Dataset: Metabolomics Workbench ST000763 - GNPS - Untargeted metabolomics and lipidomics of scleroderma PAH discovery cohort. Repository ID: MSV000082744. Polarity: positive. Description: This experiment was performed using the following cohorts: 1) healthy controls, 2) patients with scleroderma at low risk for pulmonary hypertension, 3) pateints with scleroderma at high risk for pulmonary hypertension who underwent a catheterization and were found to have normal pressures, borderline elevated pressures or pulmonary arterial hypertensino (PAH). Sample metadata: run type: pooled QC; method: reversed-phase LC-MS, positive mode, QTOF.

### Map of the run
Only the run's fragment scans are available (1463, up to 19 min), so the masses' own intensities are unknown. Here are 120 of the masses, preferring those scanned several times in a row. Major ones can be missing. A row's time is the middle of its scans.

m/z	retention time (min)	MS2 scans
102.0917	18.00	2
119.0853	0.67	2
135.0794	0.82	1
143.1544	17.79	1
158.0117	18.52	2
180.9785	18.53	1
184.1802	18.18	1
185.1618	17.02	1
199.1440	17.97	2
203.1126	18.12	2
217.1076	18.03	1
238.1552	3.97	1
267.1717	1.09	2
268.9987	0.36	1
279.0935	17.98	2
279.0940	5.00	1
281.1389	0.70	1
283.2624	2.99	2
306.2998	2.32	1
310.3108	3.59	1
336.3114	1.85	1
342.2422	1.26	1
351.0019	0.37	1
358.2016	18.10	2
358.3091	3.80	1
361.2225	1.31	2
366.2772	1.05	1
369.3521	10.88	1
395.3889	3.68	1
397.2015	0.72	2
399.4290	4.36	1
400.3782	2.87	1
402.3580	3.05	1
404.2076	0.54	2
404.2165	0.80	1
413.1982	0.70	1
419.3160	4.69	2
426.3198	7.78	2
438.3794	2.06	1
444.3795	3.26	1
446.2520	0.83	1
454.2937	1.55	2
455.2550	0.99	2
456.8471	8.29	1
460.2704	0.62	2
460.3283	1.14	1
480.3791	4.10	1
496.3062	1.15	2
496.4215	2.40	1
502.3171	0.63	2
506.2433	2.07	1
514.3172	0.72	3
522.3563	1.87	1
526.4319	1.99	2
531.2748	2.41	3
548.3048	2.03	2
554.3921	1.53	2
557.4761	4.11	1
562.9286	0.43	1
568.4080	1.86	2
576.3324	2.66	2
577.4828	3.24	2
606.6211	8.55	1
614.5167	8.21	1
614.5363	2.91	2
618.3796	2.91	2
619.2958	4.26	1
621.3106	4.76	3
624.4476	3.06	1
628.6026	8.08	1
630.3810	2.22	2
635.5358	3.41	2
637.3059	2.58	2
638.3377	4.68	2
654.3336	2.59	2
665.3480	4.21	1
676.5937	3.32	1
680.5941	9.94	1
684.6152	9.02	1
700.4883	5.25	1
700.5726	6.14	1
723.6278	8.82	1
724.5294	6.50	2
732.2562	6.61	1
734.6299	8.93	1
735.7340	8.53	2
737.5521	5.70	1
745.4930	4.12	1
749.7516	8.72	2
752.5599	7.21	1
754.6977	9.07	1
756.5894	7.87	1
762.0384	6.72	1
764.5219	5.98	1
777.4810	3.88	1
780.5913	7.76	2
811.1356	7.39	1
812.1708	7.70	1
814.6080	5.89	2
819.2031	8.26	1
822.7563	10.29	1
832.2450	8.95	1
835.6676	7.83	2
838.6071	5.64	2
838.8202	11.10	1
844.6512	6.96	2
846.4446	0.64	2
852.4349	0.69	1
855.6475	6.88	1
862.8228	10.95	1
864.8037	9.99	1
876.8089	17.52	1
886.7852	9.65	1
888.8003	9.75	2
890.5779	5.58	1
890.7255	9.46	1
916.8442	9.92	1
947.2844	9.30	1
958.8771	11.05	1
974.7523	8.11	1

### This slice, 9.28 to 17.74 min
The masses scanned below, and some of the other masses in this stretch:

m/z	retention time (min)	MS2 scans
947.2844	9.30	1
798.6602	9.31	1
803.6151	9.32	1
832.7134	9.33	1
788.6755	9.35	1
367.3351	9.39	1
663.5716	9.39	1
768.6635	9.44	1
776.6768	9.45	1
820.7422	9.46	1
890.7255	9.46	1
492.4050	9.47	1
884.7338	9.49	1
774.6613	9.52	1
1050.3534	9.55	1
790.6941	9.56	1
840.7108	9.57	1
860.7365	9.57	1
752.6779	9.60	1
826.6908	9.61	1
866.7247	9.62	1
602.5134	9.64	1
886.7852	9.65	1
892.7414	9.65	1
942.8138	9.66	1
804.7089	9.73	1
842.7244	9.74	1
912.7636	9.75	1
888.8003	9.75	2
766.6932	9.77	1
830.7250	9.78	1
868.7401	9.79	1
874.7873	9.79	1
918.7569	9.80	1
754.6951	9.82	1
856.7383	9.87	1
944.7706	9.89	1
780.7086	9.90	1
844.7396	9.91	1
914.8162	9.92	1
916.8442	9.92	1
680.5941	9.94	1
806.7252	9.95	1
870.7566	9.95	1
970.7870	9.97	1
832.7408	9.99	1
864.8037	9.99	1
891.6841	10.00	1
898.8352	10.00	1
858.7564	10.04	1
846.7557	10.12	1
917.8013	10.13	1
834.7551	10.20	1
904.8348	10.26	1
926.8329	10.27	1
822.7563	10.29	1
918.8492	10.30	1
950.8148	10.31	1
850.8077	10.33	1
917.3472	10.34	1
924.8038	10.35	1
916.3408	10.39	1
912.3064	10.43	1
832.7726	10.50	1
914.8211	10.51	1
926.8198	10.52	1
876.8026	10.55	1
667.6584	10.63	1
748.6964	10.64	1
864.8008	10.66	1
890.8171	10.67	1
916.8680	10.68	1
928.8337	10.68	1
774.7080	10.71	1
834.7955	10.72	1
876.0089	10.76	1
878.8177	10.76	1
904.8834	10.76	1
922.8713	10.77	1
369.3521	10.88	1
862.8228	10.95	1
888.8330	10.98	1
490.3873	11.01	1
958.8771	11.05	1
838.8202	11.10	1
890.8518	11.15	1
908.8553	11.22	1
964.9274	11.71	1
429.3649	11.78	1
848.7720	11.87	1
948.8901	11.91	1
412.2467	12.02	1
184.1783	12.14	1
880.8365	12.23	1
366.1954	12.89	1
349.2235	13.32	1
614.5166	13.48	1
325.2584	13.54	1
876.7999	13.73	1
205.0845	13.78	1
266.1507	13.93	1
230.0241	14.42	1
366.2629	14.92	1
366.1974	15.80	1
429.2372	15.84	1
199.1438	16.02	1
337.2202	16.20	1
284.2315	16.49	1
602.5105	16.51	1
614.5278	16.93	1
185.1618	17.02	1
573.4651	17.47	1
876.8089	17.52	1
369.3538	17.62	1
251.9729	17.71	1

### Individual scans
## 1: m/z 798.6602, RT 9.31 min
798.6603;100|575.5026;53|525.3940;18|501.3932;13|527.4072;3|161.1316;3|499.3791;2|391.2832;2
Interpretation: Best ion formula, uncertain: C50H88NO6+.

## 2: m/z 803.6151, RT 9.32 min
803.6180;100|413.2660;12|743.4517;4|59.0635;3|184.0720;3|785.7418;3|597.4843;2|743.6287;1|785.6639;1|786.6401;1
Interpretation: Best ion formula, uncertain: C50H84NaO6+.

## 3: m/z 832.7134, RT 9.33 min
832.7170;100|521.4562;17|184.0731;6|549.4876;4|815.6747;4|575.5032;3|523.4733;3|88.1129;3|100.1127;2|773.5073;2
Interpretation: Best ion formula, uncertain: C48H99NO7P+. This scan alone may not settle the call.

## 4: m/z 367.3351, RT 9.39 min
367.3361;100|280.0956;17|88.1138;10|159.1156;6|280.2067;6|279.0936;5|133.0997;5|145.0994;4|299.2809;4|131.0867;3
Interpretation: Best ion formula, uncertain: C27H43+. This scan alone may not settle the call.

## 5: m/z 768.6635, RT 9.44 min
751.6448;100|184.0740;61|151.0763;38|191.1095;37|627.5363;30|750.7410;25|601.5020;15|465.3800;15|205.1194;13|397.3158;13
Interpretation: Low-mass fragments fit 151.0763 C9H11O2+.

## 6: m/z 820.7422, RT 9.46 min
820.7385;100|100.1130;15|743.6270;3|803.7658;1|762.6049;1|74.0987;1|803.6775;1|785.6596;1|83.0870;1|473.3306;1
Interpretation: Best ion formula, uncertain: C51H98NO6+. This scan alone may not settle the call.

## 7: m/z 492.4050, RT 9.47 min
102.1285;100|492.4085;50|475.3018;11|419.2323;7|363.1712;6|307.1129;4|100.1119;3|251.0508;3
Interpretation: Low-mass fragments fit 102.1285 C6H16N+. Tentative formulas, best first: C30H54NO4+, score 0.53. The first would be C30H53NO4 as [M+H]+.

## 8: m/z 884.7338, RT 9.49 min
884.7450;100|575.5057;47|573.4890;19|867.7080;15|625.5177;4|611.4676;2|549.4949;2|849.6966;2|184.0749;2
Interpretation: Losses from the precursor: NH3 to 867.7080. Best ion formula, uncertain: C55H98NO7+.

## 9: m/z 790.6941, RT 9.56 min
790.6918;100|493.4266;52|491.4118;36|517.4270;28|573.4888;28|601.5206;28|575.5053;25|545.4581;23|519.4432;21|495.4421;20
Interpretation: Fragment formulas: 573.4888 C37H65O4+, 517.4270 C33H57O4+, 493.4266 C31H57O4+, 491.4118 C31H55O4+. Level 3: TG 46:3 | C49H88O6 | [M+NH4]+.

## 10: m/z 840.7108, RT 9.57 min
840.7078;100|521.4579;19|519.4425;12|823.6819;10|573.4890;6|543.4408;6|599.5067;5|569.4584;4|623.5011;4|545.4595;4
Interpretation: Assigned product ions: 823.6819 C53H91O6+, 573.4890 C37H65O4+, 521.4579 C33H61O4+, 519.4425 C33H59O4+. [M+NH4]+ of TG 50:6, C53H90O6 (rule-based lipid annotation). Only the total of carbons and double bonds is known.

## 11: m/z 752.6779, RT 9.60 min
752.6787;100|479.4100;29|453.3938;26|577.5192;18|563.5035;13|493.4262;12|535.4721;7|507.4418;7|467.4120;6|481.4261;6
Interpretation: Fragments: 577.5192 C37H69O4+, 479.4100 C30H55O4+, 453.3938 C28H53O4+. [M+NH4]+ of TG 43:1, C46H86O6 (rule-based lipid annotation).

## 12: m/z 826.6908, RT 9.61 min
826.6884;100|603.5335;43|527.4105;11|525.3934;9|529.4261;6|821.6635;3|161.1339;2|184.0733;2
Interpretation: Assigned product ions: 603.5335 C39H71O4+, 529.4261 C34H57O4+, 527.4105 C34H55O4+, 525.3934 C34H53O4+. Best ion formula, uncertain: C52H92NO6+.

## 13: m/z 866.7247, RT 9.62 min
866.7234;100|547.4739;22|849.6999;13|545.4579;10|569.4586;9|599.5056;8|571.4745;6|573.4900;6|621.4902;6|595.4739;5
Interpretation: Assigned ions: 849.6999 C55H93O6+, 547.4739 C35H63O4+. [M+NH4]+ of TG 52:7, C55H92O6 (rule-based lipid annotation).

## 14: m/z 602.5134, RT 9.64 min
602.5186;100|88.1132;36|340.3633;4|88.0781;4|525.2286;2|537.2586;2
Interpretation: Best ion formula, uncertain: C38H68NO4+. This scan alone may not settle the call.
Structure candidates for C38H67NO4 [M+H]+, most likely first: 0.14 CCCCCNC(=O)CCCCCCCCCCCCCOC1CC2(C)C(O)CCC2C2CCC3CC(=O)CCC3(C)C12 | 0.86 not listed

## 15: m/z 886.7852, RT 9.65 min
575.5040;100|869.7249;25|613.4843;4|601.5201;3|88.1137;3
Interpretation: [M+NH4]+ of TG 53:4, C56H100O6 (rule-based lipid annotation).

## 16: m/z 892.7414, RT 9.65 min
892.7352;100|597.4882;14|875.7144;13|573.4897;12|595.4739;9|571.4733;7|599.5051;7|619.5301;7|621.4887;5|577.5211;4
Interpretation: Assigned product ions: 875.7144 C57H95O6+, 599.5051 C39H67O4+, 597.4882 C39H65O4+, 595.4739 C39H63O4+, 573.4897 C37H65O4+, 571.4733 C37H63O4+. [M+NH4]+ of TG 54:8, C57H94O6 (rule-based lipid annotation).

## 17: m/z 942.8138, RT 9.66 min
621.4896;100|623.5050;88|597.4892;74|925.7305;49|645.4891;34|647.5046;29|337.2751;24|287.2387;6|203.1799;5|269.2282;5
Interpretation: Ion formula C57H109NNaO7+; adduct and structure open. Another ion of the same compound would help confirm this.

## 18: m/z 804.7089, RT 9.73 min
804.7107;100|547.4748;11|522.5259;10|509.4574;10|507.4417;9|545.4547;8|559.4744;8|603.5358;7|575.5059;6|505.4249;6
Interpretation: Assigned product ions: 547.4748 C35H63O4+, 522.5259 C34H68NO2+, 509.4574 C32H61O4+, 507.4417 C32H59O4+. Ion formula C50H94NO6+; adduct and structure open.

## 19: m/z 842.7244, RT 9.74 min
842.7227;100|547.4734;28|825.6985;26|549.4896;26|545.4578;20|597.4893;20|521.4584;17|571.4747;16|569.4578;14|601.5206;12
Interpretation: Level 3: TG 50:5 | C53H92O6 | [M+NH4]+. Only the total of carbons and double bonds is known.

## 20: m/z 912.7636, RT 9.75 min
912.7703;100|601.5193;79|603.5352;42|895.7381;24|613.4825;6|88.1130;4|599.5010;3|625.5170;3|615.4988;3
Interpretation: Losses from the precursor: NH3 to 895.7381. Assigned ions: 895.7381 C57H99O7+, 613.4825 C39H65O5+, 603.5352 C39H71O4+, 601.5193 C39H69O4+. Best ion formula, uncertain: C57H102NO7+.

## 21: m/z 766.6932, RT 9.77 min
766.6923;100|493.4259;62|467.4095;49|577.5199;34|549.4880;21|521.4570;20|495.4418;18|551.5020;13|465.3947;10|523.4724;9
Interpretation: Peaks explained: 493.4259 C31H57O4+, 467.4095 C29H55O4+. Level 3: TG 44:1 | C47H88O6 | [M+NH4]+.

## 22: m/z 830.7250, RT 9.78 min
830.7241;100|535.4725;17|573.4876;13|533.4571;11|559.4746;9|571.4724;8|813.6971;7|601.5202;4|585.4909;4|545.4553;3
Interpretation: [M+NH4]+ of TG 49:4, C52H92O6 (rule-based lipid annotation). Only the total of carbons and double bonds is known.

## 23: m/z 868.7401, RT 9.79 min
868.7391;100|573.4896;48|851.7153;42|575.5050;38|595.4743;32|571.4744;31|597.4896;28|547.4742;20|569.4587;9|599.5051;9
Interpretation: Peaks explained: 851.7153 C55H95O6+, 597.4896 C39H65O4+, 595.4743 C39H63O4+, 575.5050 C37H67O4+, 573.4896 C37H65O4+, 571.4744 C37H63O4+. Lipid: TG 52:6 (C55H94O6, [M+NH4]+).

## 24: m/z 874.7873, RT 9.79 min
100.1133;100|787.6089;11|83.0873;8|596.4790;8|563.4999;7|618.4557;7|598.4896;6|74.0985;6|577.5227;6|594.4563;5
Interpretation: Best ion formula, uncertain: C55H104NO6+. This scan alone may not settle the call.

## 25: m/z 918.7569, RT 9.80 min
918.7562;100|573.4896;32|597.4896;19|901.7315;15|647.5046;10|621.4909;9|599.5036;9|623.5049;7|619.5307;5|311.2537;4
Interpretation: Peaks explained: 597.4896 C39H65O4+, 573.4896 C37H65O4+. triacylglycerol; TG 56:9; C59H96O6; [M+NH4]+.

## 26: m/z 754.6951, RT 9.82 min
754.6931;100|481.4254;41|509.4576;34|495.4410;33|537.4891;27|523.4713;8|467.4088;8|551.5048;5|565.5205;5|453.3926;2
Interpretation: Assigned product ions: 509.4576 C32H61O4+, 481.4254 C30H57O4+. [M+NH4]+ of TG 43:0, C46H88O6 (rule-based lipid annotation).

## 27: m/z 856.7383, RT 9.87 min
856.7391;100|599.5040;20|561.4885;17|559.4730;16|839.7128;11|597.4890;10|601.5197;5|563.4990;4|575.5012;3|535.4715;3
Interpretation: Fragments: 839.7128 C54H95O6+, 599.5040 C39H67O4+, 561.4885 C36H65O4+, 559.4730 C36H63O4+. Lipid: TG 51:5 (C54H94O6, [M+NH4]+). Only the total of carbons and double bonds is known.

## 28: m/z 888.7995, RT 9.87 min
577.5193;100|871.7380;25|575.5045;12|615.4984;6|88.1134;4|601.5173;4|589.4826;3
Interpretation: Fragments: 577.5193 C37H69O4+, 575.5045 C37H67O4+. C56H106NO6+; most likely C56H102O6 as [M+NH4]+. No structure assigned.

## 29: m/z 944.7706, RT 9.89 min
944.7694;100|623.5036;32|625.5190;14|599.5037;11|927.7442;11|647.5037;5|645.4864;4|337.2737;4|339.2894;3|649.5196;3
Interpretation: Fragments: 927.7442 C61H99O6+, 625.5190 C41H69O4+, 623.5036 C41H67O4+, 599.5037 C39H67O4+. triacylglycerol; TG 58:10; C61H98O6; [M+NH4]+. Sum composition; the individual chains are not resolved.

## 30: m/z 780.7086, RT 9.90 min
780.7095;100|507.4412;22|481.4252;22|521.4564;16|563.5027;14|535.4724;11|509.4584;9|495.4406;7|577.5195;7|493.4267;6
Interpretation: triacylglycerol; TG 45:1; C48H90O6; [M+NH4]+. Sum composition; the individual chains are not resolved.

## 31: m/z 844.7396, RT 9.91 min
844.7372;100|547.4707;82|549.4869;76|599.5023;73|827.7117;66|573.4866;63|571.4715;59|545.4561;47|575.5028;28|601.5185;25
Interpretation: Fragment formulas: 549.4869 C35H65O4+, 547.4707 C35H63O4+. Level 3: TG 50:4 | C53H94O6 | [M+NH4]+. Sum composition; the individual chains are not resolved.

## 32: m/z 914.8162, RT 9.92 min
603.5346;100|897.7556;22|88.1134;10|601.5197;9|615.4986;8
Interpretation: Assigned ions: 615.4986 C39H67O5+, 603.5346 C39H71O4+, 601.5197 C39H69O4+. C58H108NO6+; most likely C58H104O6 as [M+NH4]+. No structure assigned.

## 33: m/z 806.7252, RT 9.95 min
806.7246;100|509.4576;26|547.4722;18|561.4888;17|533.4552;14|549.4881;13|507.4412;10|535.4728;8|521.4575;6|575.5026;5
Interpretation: Fragments: 561.4888 C36H65O4+, 547.4722 C35H63O4+, 509.4576 C32H61O4+. [M+NH4]+ of TG 47:2, C50H92O6 (rule-based lipid annotation).

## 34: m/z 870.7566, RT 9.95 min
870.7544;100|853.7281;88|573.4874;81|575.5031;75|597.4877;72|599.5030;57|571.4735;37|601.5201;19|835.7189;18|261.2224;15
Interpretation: Assigned product ions: 853.7281 C55H97O6+, 573.4874 C37H65O4+. Level 3: TG 52:5 | C55H96O6 | [M+NH4]+. Only the total of carbons and double bonds is known.

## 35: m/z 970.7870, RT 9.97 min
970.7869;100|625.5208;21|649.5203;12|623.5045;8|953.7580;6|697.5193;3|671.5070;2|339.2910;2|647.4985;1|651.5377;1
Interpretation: Fragment formulas: 649.5203 C43H69O4+, 625.5208 C41H69O4+. [M+NH4]+ of TG 60:11, C63H100O6 (rule-based lipid annotation).

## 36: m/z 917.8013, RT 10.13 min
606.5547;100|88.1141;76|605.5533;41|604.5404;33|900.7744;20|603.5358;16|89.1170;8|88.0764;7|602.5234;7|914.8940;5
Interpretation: Losses from the precursor: NH3 to 900.7744. Low-mass fragments fit 88.0764 C4H10NO+.

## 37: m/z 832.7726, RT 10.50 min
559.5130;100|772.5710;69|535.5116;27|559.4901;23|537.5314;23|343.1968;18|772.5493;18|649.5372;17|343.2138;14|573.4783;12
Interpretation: Ion formula C53H102NO5+; adduct and structure open. This scan alone may not settle the call.

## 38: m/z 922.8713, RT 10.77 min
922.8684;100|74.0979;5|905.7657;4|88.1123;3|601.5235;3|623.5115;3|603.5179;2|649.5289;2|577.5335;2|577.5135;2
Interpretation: Best ion formula, uncertain: C58H114NO6+. What was isolated is the M+2 isotope of that ion.

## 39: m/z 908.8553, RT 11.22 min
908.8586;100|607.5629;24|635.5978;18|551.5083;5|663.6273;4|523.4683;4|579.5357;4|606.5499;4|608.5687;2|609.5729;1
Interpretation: Best ion formula, uncertain: C57H112NO6+. What was isolated is the M+2 isotope of that ion.

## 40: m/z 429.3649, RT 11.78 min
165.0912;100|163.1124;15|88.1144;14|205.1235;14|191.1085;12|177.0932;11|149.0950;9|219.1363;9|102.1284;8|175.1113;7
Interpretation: Low-mass fragments fit 163.1124 C11H15O+, 102.1284 C6H16N+.

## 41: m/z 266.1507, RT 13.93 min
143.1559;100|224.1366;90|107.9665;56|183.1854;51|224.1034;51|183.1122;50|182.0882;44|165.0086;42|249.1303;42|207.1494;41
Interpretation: Losses from the precursor: C3H6 to 224.1034.

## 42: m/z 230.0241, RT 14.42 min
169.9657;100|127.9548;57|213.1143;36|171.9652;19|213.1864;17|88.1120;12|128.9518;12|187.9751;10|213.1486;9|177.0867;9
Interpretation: Unknown.

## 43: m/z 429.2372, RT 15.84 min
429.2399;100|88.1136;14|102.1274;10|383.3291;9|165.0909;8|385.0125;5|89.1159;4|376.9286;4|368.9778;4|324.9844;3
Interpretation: Low-mass fragments fit 102.1274 C6H16N+.

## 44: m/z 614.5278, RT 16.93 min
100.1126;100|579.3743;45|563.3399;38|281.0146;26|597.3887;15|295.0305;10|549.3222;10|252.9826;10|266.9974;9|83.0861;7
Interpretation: Low-mass fragments fit 100.1126 C6H14N+, 83.0861 C6H11+.

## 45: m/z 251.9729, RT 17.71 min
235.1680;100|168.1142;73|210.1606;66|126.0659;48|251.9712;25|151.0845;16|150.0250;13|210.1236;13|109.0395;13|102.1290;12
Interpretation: No annotation.

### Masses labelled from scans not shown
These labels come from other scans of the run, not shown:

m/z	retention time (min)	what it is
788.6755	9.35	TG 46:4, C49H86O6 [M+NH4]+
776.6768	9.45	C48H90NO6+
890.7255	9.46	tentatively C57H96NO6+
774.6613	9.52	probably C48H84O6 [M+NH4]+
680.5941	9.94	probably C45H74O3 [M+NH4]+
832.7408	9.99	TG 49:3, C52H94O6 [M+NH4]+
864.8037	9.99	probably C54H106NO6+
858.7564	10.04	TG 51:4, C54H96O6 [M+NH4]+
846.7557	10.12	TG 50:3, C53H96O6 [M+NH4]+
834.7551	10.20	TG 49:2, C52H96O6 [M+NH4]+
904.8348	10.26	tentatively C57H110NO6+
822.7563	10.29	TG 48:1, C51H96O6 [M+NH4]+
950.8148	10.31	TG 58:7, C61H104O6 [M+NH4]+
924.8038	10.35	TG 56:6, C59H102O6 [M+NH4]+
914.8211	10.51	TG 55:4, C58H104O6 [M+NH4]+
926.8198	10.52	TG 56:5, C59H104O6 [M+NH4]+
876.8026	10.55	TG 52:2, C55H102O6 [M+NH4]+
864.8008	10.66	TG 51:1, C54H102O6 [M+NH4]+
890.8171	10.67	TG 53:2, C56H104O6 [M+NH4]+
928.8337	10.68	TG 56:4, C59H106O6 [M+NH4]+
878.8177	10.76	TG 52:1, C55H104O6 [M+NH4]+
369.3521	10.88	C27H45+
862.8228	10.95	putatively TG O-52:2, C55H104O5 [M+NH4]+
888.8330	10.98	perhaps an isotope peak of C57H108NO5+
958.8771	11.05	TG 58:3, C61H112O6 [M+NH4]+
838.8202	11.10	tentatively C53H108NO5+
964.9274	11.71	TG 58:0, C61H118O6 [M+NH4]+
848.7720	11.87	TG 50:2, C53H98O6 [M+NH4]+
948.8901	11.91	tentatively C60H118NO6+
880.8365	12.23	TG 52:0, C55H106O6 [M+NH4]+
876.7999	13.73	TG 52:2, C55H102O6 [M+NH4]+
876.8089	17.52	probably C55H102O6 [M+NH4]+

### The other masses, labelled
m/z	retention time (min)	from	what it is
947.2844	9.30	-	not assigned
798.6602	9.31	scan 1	tentatively C50H88NO6+
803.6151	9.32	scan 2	tentatively C50H84NaO6+
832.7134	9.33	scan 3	tentatively C48H99NO7P+
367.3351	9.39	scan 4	tentatively C27H43+
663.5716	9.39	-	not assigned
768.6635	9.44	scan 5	not assigned
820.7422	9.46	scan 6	tentatively C51H98NO6+
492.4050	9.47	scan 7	not assigned
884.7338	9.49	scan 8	tentatively C55H98NO7+
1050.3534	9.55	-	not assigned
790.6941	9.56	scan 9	TG 46:3, C49H88O6 [M+NH4]+
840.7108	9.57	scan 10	TG 50:6, C53H90O6 [M+NH4]+
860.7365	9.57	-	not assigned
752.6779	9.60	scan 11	TG 43:1, C46H86O6 [M+NH4]+
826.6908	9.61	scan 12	tentatively C52H92NO6+
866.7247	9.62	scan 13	TG 52:7, C55H92O6 [M+NH4]+
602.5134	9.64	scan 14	tentatively C38H68NO4+
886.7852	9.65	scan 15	TG 53:4, C56H100O6 [M+NH4]+
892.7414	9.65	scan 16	TG 54:8, C57H94O6 [M+NH4]+
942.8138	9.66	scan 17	probably C57H109NNaO7+
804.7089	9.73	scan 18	C50H94NO6+
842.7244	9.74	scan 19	TG 50:5, C53H92O6 [M+NH4]+
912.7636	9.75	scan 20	tentatively C57H102NO7+
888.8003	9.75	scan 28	probably C56H102O6 [M+NH4]+
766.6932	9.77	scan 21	TG 44:1, C47H88O6 [M+NH4]+
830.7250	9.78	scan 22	TG 49:4, C52H92O6 [M+NH4]+
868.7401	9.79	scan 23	TG 52:6, C55H94O6 [M+NH4]+
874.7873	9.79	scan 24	tentatively C55H104NO6+
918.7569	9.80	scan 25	TG 56:9, C59H96O6 [M+NH4]+
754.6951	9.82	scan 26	TG 43:0, C46H88O6 [M+NH4]+
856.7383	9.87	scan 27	TG 51:5, C54H94O6 [M+NH4]+
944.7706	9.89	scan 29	TG 58:10, C61H98O6 [M+NH4]+
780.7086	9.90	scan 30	TG 45:1, C48H90O6 [M+NH4]+
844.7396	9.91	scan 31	TG 50:4, C53H94O6 [M+NH4]+
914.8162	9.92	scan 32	probably C58H104O6 [M+NH4]+
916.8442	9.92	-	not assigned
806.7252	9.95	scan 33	TG 47:2, C50H92O6 [M+NH4]+
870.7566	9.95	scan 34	TG 52:5, C55H96O6 [M+NH4]+
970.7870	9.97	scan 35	TG 60:11, C63H100O6 [M+NH4]+
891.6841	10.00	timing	probably [M+K]+ of the molecule that gives 870.7566 (TG 52:5)
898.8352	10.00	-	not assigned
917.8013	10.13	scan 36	not assigned
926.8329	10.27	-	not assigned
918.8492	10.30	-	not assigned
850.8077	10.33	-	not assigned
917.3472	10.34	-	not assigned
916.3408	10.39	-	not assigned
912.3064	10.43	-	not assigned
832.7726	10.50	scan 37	probably C53H102NO5+
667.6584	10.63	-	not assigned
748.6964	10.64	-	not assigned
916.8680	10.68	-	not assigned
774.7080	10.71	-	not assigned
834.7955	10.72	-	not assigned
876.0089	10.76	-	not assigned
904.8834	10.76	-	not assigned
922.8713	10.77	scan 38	perhaps an isotope peak of C58H114NO6+
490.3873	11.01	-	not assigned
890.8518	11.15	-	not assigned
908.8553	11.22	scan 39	perhaps an isotope peak of C57H112NO6+
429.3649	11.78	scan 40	not assigned
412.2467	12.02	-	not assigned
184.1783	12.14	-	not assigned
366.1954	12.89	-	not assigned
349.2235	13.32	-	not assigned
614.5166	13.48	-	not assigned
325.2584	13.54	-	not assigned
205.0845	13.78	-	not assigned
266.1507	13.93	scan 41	not assigned
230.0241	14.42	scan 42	not assigned
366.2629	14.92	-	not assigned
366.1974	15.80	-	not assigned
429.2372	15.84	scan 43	not assigned
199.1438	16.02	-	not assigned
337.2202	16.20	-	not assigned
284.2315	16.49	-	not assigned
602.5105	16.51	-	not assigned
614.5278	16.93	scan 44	not assigned
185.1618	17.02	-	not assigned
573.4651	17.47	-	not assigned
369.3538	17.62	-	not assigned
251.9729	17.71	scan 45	not assigned

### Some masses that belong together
- At 9.95 min, 2 masses probably come from one molecule, TG 52:5 (C55H96O6): 870.7566 [M+NH4]+ and 891.6841 [M+K]+.